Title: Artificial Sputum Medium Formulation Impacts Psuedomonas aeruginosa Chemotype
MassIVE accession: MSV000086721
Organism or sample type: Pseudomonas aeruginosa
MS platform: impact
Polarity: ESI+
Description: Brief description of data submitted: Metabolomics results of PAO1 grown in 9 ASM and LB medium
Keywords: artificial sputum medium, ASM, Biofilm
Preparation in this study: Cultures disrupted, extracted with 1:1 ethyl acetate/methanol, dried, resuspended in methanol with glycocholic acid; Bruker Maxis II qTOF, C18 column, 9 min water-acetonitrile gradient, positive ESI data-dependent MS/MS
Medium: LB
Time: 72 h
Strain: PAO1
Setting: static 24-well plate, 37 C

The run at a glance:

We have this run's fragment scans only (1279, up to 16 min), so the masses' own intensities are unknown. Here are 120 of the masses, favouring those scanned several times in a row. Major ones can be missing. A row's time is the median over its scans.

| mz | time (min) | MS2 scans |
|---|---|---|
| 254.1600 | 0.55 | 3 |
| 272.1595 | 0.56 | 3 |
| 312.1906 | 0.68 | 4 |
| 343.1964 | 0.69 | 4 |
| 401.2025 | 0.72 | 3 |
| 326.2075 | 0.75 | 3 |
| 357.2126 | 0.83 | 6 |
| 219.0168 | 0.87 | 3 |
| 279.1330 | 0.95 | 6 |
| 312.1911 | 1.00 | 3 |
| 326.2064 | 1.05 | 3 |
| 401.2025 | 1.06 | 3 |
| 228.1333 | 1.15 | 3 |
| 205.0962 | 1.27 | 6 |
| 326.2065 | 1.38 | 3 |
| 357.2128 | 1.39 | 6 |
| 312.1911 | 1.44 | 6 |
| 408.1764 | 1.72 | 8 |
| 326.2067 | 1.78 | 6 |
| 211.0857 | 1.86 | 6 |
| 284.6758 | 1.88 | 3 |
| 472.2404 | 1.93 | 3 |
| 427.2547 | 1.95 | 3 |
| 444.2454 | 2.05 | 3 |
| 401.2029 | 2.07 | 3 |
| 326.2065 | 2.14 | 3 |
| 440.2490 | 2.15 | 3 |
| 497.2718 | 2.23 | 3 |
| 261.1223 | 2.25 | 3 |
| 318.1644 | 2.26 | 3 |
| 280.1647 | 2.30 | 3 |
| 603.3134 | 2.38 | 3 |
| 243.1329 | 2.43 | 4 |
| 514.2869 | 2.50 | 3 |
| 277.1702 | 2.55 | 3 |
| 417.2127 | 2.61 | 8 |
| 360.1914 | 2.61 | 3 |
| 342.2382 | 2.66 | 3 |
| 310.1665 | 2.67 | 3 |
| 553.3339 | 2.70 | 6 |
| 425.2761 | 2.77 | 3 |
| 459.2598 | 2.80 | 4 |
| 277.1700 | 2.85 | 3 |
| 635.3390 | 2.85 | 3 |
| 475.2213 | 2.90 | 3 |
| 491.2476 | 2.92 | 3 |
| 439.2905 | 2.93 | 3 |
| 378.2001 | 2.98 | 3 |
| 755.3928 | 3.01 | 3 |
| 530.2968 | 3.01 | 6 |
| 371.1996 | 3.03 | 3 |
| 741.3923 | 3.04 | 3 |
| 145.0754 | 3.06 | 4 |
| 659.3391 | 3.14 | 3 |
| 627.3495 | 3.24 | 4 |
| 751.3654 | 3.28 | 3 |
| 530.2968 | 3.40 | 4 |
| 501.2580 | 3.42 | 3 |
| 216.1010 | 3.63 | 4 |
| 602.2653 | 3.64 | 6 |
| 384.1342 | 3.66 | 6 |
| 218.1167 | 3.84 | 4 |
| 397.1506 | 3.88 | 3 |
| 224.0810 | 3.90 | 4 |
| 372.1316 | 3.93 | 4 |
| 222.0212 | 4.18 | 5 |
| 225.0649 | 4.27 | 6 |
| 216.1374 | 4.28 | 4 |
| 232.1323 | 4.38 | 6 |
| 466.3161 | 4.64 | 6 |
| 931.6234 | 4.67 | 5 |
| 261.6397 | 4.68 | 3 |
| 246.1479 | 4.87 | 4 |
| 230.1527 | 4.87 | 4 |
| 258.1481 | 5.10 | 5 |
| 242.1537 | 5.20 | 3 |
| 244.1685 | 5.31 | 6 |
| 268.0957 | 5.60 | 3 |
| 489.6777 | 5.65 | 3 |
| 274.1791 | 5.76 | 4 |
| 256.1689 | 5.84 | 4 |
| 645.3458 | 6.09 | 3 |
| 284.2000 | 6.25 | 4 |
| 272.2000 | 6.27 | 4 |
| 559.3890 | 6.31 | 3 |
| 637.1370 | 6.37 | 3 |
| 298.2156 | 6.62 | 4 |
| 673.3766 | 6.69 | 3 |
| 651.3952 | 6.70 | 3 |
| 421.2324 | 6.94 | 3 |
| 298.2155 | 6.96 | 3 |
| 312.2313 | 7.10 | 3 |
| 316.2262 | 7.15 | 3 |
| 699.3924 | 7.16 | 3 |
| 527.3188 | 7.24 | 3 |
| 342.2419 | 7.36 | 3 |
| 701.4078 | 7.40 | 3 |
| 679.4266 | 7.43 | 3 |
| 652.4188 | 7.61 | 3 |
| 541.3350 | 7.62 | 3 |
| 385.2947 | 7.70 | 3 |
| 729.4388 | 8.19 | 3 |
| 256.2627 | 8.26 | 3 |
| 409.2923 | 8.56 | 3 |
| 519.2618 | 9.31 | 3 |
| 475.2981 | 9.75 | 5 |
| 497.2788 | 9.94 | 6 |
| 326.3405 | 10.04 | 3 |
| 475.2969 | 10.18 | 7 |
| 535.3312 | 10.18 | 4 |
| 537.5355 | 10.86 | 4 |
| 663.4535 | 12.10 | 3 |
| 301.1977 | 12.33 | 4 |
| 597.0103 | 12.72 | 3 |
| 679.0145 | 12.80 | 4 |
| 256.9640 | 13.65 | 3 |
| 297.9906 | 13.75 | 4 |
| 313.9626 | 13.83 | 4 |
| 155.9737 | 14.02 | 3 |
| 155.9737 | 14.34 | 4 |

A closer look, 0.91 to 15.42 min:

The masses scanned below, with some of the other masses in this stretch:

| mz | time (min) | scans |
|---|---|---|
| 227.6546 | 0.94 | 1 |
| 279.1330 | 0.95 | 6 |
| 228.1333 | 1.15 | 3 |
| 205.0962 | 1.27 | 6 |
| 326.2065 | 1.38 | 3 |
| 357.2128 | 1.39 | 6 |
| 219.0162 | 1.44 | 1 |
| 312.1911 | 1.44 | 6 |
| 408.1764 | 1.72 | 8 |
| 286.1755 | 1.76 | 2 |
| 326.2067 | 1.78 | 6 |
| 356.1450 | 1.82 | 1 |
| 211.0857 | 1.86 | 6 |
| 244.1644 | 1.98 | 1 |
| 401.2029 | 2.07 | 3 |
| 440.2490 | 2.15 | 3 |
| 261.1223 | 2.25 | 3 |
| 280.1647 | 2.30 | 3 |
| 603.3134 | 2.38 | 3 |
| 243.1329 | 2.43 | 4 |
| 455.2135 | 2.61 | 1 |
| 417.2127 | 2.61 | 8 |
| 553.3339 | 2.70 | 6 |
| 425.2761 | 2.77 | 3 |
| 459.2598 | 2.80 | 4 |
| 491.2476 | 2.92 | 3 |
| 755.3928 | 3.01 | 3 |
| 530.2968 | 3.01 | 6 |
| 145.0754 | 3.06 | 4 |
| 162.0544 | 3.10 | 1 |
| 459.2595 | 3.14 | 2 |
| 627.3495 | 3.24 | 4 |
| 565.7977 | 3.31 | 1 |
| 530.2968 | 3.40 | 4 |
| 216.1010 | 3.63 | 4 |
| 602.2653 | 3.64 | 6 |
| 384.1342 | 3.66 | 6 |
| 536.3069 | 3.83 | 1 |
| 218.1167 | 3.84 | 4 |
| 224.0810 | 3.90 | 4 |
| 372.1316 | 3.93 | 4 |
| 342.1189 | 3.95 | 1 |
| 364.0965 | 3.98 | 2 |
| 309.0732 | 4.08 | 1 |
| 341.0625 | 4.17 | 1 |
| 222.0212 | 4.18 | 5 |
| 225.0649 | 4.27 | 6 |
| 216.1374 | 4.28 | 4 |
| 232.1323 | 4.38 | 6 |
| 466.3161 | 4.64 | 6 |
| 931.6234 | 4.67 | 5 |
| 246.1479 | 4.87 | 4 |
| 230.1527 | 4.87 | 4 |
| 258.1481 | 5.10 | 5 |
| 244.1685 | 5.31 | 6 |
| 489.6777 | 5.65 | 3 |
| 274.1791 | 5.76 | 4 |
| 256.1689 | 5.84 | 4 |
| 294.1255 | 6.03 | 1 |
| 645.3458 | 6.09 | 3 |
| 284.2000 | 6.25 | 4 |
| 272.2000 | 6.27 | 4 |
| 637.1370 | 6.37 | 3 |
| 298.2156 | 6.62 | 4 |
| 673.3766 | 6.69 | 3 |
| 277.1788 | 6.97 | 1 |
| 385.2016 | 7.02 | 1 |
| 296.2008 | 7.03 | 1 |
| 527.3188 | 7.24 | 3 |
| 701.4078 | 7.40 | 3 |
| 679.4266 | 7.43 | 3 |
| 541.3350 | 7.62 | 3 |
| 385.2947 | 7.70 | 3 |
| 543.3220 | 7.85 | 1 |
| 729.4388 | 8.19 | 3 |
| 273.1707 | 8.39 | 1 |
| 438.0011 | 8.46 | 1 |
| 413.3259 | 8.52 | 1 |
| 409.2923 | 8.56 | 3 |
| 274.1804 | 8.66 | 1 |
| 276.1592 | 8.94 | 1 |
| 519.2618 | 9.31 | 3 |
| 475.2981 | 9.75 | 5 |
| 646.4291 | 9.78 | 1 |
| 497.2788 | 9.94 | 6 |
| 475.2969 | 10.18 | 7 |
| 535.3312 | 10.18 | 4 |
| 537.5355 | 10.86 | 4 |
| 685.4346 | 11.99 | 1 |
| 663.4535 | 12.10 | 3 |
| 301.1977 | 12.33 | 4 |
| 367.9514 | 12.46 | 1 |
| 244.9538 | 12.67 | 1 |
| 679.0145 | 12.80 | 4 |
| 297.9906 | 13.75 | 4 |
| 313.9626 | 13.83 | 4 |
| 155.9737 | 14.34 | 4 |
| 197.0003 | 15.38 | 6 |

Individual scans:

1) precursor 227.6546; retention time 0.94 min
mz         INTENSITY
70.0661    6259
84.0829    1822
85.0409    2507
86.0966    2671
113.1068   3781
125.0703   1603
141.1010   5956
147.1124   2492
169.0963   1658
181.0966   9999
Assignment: Unassigned.

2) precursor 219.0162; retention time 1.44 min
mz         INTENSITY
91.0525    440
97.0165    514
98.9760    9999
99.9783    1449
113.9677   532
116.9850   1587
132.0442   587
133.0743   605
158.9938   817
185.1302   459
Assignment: Likely inorganic or metal-containing ion.

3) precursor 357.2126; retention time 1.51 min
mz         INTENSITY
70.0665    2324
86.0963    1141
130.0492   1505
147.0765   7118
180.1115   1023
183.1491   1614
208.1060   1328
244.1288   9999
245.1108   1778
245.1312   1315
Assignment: [M+H]+ of C16H28N4O5; a weak lead is Ile-Pro-Gln, CCC(C)C(N)C(=O)N1CCCC1C(=O)NC(CCC(N)=O)C(=O)O or something close to it.
Structure candidates for C16H28N4O5 [M+H]+, most likely first: Ile-Pro-Gln, CCC(C)C(N)C(=O)N1CCCC1C(=O)NC(CCC(N)=O)C(=O)O (0.38); Leu-Pro-Gln, CC(C)CC(N)C(=O)N1CCCC1C(=O)NC(CCC(N)=O)C(=O)O (0.20); none of these (0.42)
Peak formulas, by exact mass: 244.1288 C10H18N3O4+; 183.1491 C10H19N2O+; 147.0765 C5H11N2O3+; 130.0492 C5H8NO3+; 86.0963 C5H12N+

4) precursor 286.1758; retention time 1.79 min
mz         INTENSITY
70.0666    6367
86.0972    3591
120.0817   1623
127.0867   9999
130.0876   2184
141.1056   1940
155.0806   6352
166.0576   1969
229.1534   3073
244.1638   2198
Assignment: Likely formula C13H23N3O4 ([M+H]+, ion C13H24N3O4+). A better scan would help confirm this.
Peak formulas, by exact mass: 244.1638 C11H22N3O3+ (loss of C2H2O); 229.1534 C11H21N2O3+ (loss of C2H3NO); 155.0806 C7H11N2O2+; 127.0867 C6H11N2O+

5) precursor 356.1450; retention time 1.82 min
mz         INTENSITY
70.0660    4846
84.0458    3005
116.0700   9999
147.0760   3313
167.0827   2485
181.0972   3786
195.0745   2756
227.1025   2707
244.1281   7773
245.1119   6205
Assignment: Likely formula C15H21N3O7 ([M+H]+, ion C15H22N3O7+).
Structure candidates, most likely first: Glu-Glu-Pro, NC(CCC(=O)O)C(=O)NC(CCC(=O)O)C(=O)N1CCCC1C(=O)O as [M+H-H2O]+ (0.13); O=C(O)CCC(NC(=O)C1CCC(=O)N1)C(=O)N1CCCC1C(=O)O as [M+H]+ (in silico) (0.07); none of these (0.80)
Peak formulas, by exact mass: 245.1119 C10H17N2O5+; 244.1281 C10H18N3O4+; 227.1025 C10H15N2O4+; 181.0972 C9H13N2O2+; 147.0760 C5H11N2O3+; 116.0700 C5H10NO2+

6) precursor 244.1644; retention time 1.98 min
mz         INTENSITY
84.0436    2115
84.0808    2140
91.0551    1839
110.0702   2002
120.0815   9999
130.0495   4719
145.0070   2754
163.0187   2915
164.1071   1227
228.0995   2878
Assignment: Low-mass fragments fit 130.0495 C5H8NO3+, 110.0702 C5H8N3+, 84.0808 C5H10N+, 84.0436 C4H6NO+. Often a marker: 110.0702 (histidine immonium), 84.0808 (lysine or pipecolate immonium), 84.0436 (glutamate or glutamine fragment); isomers are possible.

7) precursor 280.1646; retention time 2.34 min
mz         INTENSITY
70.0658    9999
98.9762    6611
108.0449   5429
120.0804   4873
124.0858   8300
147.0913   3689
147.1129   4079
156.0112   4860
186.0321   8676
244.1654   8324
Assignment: Tentative composition C14H22N3O3+.
Structure candidates for C14H18N2O3 [M+NH4]+, most likely first: Prolylyphenylalanine, O=C(O)C(Cc1ccccc1)NC(=O)C1CCCN1 (0.10); none of these (0.90)
Peak formulas, by exact mass: 147.1129 C6H15N2O2+; 147.0913 C9H11N2+; 124.0858 C6H10N3+; 120.0804 C8H10N+; 108.0449 C6H6NO+; 70.0658 C4H8N+

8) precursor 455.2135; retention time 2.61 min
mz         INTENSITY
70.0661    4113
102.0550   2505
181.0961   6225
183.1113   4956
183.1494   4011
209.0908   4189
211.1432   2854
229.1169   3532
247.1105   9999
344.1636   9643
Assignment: Tentative composition C20H31N4O8+.
Structure candidates for C20H30N4O8 [M+H]+, most likely first: CC(C)C(NC(=O)C(CCC(=O)O)NC(=O)C1CCCN1C(=O)C1CCC(=O)N1)C(=O)O (in silico) (0.12); none of these (0.88)
Peak formulas, by exact mass: 247.1105 C18H15O+; 229.1169 C10H17N2O4+; 211.1432 C11H19N2O2+; 209.0908 C10H13N2O3+; 183.1494 C10H19N2O+; 183.1113 C9H15N2O2+; 181.0961 C9H13N2O2+; 102.0550 C4H8NO2+

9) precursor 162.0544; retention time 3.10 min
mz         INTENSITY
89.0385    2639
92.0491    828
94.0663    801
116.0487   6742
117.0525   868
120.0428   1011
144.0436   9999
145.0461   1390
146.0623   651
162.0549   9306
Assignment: Likely formula C9H7NO2 ([M+H]+, ion C9H8NO2+). A better scan would help confirm this.
Structure candidates for C9H7NO2 [M+H]+, most likely first: 2,4-Quinolinediol, Oc1cc(O)c2ccccc2n1 (0.19); 2,8-Quinolinediol, O=c1ccc2cccc(O)c2[nH]1 (0.05); quinoline-2,6-diol, Oc1ccc2nc(O)ccc2c1 (0.04); 7-hydroxy-1H-quinolin-2-one, O=c1ccc2ccc(O)cc2[nH]1 (0.03); none of these (0.69)
Peak formulas, by exact mass: 162.0549 C9H8NO2+ (precursor); 144.0436 C9H6NO+ (loss of H2O); 116.0487 C8H6N+ (loss of CH2O2); 92.0491 C6H6N+ (loss of C3H2O2); 89.0385 C7H5+ (loss of C2H3NO2)

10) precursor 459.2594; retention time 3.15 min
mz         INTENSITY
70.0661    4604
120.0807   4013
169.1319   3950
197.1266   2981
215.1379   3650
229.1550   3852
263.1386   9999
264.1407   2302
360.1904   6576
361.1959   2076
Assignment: Likely formula C24H34N4O5 ([M+H]+, ion C24H35N4O5+). A better scan would help confirm this.
Structure candidates for C24H34N4O5 [M+H]+, most likely first: CC(C)C(N)C(=O)N1CCCC1C(=O)N1CCCC1C(=O)NC(Cc1ccccc1)C(=O)O (in silico) (0.09); CC(C)C(N)C(=O)N1CCCC1C(=O)NC(Cc1ccccc1)C(=O)N1CCCC1C(=O)O (in silico) (0.04); none of these (0.87)
Peak formulas, by exact mass: 360.1904 C19H26N3O4+ (loss of C5H9NO); 263.1386 C14H19N2O3+; 229.1550 C11H21N2O3+; 215.1379 C10H19N2O3+; 120.0807 C8H10N+

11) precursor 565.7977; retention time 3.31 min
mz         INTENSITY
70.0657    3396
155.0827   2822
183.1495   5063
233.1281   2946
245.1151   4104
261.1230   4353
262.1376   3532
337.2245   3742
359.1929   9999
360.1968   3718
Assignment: Low-mass fragments fit 70.0657 C4H8N+. Often a marker: 70.0657 (proline immonium); isomers are possible.

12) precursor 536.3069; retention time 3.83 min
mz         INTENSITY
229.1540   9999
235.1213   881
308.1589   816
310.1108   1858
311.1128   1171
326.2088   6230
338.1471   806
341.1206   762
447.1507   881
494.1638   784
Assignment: Likely formula C26H41N5O7 ([M+H]+, ion C26H42N5O7+). Class: Polypeptides. A better scan would help confirm this.
Structure candidates for C26H41N5O7 [M+H]+, most likely first: CCC(C)C(NC(=O)C1CCCN1C(=O)C1CCCN1C(=O)C(NC(=O)C1CCC(=O)N1)C(C)C)C(=O)O (in silico) (0.08); CC(C)CC(NC(=O)C1CCCN1C(=O)C1CCCN1C(=O)C(NC(=O)C1CCC(=O)N1)C(C)C)C(=O)O (in silico) (0.05); none of these (0.87)
Peak formulas, by exact mass: 311.1128 C15H19O7+; 308.1589 C15H22N3O4+; 235.1213 C16H15N2+; 229.1540 C11H21N2O3+

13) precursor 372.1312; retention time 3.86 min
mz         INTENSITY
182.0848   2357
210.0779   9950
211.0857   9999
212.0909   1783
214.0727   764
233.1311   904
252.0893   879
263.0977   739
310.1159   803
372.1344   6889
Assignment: Mass differences fit C6H10O5 to 210.0779.

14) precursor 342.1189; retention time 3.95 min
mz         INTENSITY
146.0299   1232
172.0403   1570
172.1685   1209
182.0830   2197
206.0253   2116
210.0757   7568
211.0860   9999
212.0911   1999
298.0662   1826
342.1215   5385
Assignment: No confident match or formula.

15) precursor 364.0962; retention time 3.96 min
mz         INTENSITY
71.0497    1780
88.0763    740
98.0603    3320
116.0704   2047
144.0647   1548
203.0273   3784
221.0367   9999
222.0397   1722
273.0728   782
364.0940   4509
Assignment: Tentative composition C16H18N3O5S+.
Peak formulas, by exact mass: 364.0940 C16H18N3O5S+ (precursor); 221.0367 C10H9N2O2S+; 203.0273 C10H7N2OS+; 144.0647 C6H10NO3+; 116.0704 C5H10NO2+; 98.0603 C5H8NO+; 88.0763 C4H10NO+; 71.0497 C4H7O+

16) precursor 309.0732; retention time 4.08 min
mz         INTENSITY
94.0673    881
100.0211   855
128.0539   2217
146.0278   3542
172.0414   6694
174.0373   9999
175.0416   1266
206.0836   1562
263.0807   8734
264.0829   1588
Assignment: Likely formula C14H16N2O2S2 ([M+H]+, ion C14H17N2O2S2+). Class: Carboxylic acids and derivatives. A better scan would help confirm this.
Structure candidates for C14H16N2O2S2 [M+H]+, most likely first: CN1C(C(=O)O)CSC1C1CSC(c2ccccc2)=N1 (0.47); none of these (0.53)
Peak formulas, by exact mass: 206.0836 C14H10N2+•; 174.0373 C10H8NS+; 172.0414 C7H10NO2S+; 100.0211 C4H6NS+

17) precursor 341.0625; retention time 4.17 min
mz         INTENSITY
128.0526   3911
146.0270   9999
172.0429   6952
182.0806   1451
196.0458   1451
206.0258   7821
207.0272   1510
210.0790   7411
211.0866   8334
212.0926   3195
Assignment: Tentative composition C14H17N2O4S2+. The call may need more than this one scan.
Peak formulas, by exact mass: 211.0866 C13H11N2O+; 210.0790 C13H10N2O+•; 206.0258 C10H8NO2S+; 182.0806 C9H12NO3+; 172.0429 C7H10NO2S+; 146.0270 C5H8NO2S+; 128.0526 C6H10NS+

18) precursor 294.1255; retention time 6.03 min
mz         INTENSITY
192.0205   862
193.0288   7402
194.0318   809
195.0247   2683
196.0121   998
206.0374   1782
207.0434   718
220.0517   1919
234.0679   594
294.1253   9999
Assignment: Likely calcium adduct ion: CaC12H27O3Cl+.

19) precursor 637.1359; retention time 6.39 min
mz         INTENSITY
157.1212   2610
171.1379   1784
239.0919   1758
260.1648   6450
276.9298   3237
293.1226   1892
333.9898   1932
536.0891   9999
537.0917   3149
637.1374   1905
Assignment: Low-mass fragments fit 171.1379 C10H19O2+.

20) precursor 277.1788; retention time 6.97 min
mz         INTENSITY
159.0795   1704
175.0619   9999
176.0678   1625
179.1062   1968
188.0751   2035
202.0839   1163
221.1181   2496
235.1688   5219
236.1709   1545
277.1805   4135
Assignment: Tentative composition C17H25O3+. A better scan would help confirm this.

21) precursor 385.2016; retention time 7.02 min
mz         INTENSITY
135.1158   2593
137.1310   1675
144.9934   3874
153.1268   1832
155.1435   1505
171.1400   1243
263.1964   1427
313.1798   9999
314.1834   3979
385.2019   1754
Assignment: Tentative composition C18H34NaO5S+. A better scan would help confirm this.
Peak formulas, by exact mass: 385.2019 C18H34NaO5S+ (precursor); 313.1798 C15H30NaO3S+ (loss of C3H4O2); 263.1964 C15H28NaO2+; 155.1435 C10H19O+; 153.1268 C10H17O+; 144.9934 C3H6NaO3S+; 135.1158 C10H15+

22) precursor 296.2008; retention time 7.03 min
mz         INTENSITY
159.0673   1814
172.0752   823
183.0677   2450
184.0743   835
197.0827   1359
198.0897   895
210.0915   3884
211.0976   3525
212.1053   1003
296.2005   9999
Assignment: Tentative composition C20H26NO+.
Peak formulas, by exact mass: 296.2005 C20H26NO+ (precursor); 212.1053 C14H14NO+ (loss of C6H12); 211.0976 C14H13NO+•; 210.0915 C14H12NO+ (loss of C6H14); 198.0897 C13H12NO+ (loss of C7H14); 197.0827 C13H11NO+•; 183.0677 C12H9NO+•; 172.0752 C11H10NO+; 159.0673 C10H9NO+•

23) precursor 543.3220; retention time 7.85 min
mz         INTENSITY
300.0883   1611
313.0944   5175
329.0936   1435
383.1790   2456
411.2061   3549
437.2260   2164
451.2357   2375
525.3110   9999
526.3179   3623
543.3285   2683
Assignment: Mass differences fit H2O to 525.3110.

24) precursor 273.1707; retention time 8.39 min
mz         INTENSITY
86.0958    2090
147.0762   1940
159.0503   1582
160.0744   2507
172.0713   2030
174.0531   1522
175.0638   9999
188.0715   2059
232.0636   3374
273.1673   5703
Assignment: Low-mass fragments fit 86.0958 C5H12N+. Often a marker: 86.0958 (leucine or isoleucine immonium); isomers are possible.

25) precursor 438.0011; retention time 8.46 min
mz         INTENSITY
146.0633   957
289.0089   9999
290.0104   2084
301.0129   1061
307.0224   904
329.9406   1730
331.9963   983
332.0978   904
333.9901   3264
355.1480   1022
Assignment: No annotation.

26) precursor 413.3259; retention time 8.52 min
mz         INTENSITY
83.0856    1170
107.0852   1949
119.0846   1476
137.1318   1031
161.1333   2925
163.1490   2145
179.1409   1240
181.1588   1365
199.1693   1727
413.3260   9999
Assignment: Low-mass fragments fit 137.1318 C10H17+, 119.0846 C9H11+, 107.0852 C8H11+, 83.0856 C6H11+.

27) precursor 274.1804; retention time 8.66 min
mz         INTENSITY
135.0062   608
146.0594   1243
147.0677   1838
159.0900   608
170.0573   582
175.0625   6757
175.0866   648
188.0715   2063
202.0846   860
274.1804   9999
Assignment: Likely formula C17H23NO2 ([M+H]+, ion C17H24NO2+). Class: Quinolines and derivatives. A better scan would help confirm this.
Structure candidates for C17H23NO2 [M+H]+, most likely first: 3-hydroxy-2-octyl-1H-quinolin-4-one, CCCCCCCCc1nc2ccccc2c(O)c1O (in silico) (0.09); 4-hydroxy-3-octyl-1H-quinolin-2-one, CCCCCCCCc1c(O)c2ccccc2[nH]c1=O (0.03); none of these (0.88)
Peak formulas, by exact mass: 274.1804 C17H24NO2+ (precursor); 202.0846 C12H12NO2+ (loss of C5H12); 175.0625 C10H9NO2+•; 147.0677 C9H9NO+•; 146.0594 C9H8NO+

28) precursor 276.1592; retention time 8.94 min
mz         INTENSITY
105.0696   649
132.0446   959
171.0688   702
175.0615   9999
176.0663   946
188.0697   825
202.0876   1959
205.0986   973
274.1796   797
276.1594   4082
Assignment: Likely formula C16H21NO3 ([M+H]+, ion C16H22NO3+). Class: Quinolines and derivatives. A better scan would help confirm this.
Structure candidates for C16H21NO3 [M+H]+, most likely first: 2-heptyl-1,3-dihydroxyquinolin-4-one, CCCCCCCc1c(O)c(=O)c2ccccc2n1O (0.07); 3-hydroxy-2-(7-hydroxyheptyl)-1H-quinolin-4-one, OCCCCCCCc1nc2ccccc2c(O)c1O (in silico) (0.04); none of these (0.89)
Peak formulas, by exact mass: 276.1594 C16H22NO3+ (precursor); 188.0697 C11H10NO2+ (loss of C5H12O); 175.0615 C10H9NO2+•; 132.0446 C8H6NO+; 105.0696 C8H9+

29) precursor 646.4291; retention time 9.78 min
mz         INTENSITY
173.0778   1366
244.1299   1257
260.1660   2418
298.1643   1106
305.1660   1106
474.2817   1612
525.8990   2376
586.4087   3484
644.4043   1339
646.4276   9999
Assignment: Tentative composition C35H61NNaO8+. A better scan would help confirm this.

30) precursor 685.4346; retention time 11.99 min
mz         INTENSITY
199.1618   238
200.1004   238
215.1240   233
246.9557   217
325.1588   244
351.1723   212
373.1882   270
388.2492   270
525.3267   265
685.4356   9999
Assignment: Likely Tris(2,4-di-tert-butylphenyl)phosphate, CC(C)(C)c1ccc(OP(=O)(Oc2ccc(C(C)(C)C)cc2C(C)(C)C)Oc2ccc(C(C)(C)C)cc2C(C)(C)C)c(C(C)(C)C)c1 (C42H63O4P, [M+Na]+). Class: Organic phosphoric acids and derivatives. This ion alone may not settle the call.
Peak formulas, by exact mass: 685.4356 C42H63NaO4P+ (precursor); 373.1882 C20H31NaO3P+; 325.1588 C24H21O+

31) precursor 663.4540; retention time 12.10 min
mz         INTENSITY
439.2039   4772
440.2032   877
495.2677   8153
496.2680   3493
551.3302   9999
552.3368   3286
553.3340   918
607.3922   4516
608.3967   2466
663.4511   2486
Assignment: Likely Tris(2,4-di-tert-butylphenyl)phosphate, CC(C)(C)c1ccc(OP(=O)(Oc2ccc(C(C)(C)C)cc2C(C)(C)C)Oc2ccc(C(C)(C)C)cc2C(C)(C)C)c(C(C)(C)C)c1 (C42H63O4P, [M+H]+).

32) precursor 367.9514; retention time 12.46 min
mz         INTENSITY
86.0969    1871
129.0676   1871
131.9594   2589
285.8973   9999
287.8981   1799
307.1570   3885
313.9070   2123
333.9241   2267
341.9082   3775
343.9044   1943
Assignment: Likely inorganic or metal-containing ion. A better scan would help confirm this.

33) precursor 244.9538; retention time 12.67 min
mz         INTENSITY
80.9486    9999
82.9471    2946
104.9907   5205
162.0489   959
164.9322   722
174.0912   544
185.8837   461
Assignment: Likely inorganic or metal-containing ion. A better scan would help confirm this.

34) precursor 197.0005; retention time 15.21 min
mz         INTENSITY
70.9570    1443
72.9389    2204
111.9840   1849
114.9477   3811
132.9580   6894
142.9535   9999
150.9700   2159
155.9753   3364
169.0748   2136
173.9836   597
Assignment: Likely inorganic or metal-containing ion.

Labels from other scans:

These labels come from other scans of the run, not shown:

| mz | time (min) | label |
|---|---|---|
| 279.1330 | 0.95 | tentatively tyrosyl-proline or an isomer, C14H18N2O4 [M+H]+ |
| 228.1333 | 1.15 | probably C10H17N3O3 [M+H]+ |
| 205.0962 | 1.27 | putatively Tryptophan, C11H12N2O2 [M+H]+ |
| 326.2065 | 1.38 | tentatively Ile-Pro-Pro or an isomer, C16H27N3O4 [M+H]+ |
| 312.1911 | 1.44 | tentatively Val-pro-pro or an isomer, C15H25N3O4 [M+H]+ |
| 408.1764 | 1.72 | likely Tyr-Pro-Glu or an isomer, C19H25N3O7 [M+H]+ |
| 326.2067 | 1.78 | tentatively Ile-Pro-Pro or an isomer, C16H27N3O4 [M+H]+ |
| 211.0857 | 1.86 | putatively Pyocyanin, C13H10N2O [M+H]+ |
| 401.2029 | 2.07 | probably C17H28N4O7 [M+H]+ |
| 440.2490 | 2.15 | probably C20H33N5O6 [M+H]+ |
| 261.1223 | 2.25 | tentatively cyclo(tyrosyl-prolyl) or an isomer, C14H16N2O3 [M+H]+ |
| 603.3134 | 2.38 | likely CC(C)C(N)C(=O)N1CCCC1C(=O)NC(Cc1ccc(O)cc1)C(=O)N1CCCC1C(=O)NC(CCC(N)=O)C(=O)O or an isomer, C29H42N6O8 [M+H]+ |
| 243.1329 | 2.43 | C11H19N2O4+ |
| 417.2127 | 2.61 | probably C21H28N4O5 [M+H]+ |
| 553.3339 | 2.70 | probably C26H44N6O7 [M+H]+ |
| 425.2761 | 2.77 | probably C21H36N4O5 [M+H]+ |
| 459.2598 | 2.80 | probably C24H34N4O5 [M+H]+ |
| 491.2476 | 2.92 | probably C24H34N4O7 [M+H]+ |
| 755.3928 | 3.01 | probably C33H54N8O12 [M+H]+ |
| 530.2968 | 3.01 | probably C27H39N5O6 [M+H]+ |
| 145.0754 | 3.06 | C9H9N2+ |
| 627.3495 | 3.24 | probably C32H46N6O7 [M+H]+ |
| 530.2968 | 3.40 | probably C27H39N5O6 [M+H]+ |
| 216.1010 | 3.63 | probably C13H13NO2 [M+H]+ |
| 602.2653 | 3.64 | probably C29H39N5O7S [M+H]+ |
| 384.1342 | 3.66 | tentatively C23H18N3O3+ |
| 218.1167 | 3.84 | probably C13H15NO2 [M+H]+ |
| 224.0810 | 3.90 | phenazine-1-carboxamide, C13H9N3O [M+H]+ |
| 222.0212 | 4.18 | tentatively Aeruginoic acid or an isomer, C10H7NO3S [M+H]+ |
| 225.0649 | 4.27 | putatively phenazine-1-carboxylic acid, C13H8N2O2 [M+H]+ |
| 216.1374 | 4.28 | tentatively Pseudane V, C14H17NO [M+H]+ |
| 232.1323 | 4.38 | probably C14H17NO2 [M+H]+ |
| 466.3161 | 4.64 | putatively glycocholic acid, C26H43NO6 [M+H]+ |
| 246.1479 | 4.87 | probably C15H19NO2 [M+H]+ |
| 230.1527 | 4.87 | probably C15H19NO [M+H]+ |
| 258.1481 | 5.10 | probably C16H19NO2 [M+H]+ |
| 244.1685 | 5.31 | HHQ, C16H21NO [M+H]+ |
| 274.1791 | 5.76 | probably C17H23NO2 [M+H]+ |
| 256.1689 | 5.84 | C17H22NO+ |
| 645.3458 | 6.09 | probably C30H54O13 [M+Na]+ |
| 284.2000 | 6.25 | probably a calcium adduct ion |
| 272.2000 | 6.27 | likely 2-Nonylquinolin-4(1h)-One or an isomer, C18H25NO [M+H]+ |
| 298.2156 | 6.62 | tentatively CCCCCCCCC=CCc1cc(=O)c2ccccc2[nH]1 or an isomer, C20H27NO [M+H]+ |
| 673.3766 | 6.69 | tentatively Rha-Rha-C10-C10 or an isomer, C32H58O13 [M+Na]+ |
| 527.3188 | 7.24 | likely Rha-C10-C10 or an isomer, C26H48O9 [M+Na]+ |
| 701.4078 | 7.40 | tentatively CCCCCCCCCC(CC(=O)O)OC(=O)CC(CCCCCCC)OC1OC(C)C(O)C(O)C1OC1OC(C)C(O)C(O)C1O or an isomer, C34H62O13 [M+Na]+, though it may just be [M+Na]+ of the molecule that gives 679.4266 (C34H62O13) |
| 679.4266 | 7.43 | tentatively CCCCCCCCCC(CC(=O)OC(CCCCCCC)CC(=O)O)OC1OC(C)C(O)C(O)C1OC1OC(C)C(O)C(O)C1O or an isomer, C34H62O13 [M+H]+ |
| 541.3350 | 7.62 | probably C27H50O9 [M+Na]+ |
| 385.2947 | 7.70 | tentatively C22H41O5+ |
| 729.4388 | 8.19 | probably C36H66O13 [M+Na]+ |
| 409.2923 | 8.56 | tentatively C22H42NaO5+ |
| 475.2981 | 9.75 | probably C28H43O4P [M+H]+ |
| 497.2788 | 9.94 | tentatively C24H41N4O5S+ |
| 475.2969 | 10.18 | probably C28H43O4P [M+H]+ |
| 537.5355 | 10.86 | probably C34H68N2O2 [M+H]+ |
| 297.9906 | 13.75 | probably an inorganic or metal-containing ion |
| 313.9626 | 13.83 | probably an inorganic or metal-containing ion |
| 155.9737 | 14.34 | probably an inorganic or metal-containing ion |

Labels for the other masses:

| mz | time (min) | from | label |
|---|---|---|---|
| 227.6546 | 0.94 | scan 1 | unknown |
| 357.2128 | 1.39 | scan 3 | tentatively Ile-Pro-Gln or an isomer, C16H28N4O5 [M+H]+ |
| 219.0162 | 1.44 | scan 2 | probably an inorganic or metal-containing ion |
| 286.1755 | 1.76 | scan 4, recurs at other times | probably C13H23N3O4 [M+H]+ (perhaps background, or a peak's tail) |
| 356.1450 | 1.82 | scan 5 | probably C15H21N3O7 [M+H]+ |
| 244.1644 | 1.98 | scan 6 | unknown |
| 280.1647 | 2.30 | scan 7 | tentatively C14H22N3O3+ |
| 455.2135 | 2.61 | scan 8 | tentatively C20H31N4O8+ |
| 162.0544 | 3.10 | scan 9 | probably C9H7NO2 [M+H]+ |
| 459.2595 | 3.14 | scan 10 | probably C24H34N4O5 [M+H]+ |
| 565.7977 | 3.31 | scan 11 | unknown |
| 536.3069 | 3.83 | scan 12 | probably C26H41N5O7 [M+H]+ |
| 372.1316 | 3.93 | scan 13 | unknown |
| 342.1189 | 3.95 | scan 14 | unknown |
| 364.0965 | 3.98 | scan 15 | tentatively C16H18N3O5S+ |
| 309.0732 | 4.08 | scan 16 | probably C14H16N2O2S2 [M+H]+ |
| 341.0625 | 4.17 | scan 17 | tentatively C14H17N2O4S2+ |
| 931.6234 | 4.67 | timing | probably [2M+H]+ of the molecule that gives 466.3161 (putatively glycocholic acid) |
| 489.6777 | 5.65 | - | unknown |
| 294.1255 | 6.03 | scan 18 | probably a calcium adduct ion |
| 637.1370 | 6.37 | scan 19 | unknown |
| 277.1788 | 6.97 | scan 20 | tentatively C17H25O3+ |
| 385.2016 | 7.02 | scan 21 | tentatively C18H34NaO5S+ |
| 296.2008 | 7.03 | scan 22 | tentatively C20H26NO+ |
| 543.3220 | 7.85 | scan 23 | unknown |
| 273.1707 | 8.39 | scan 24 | unknown |
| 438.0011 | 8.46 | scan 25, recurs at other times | unknown (perhaps background, or a peak's tail) |
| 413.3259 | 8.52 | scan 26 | unknown |
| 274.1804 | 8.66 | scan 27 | probably C17H23NO2 [M+H]+ |
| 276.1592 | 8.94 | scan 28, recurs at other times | probably C16H21NO3 [M+H]+ (perhaps background, or a peak's tail) |
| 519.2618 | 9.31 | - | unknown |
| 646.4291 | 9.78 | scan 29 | tentatively C35H61NNaO8+ |
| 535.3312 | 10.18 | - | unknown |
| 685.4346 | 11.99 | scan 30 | likely Tris(2,4-di-tert-butylphenyl)phosphate, C42H63O4P [M+Na]+, usually a lab contaminant |
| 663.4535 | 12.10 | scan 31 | likely Tris(2,4-di-tert-butylphenyl)phosphate, C42H63O4P [M+H]+, usually a lab contaminant |
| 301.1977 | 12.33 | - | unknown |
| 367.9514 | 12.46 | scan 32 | probably an inorganic or metal-containing ion |
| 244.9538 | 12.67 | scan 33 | probably an inorganic or metal-containing ion |
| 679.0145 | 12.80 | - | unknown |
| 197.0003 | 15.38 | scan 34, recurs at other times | probably an inorganic or metal-containing ion (perhaps background, or a peak's tail) |

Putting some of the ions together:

- At 4.64 min, 2 masses probably come from one molecule, putatively glycocholic acid (C26H43NO6): 466.3161 [M+H]+ and 931.6234 [2M+H]+.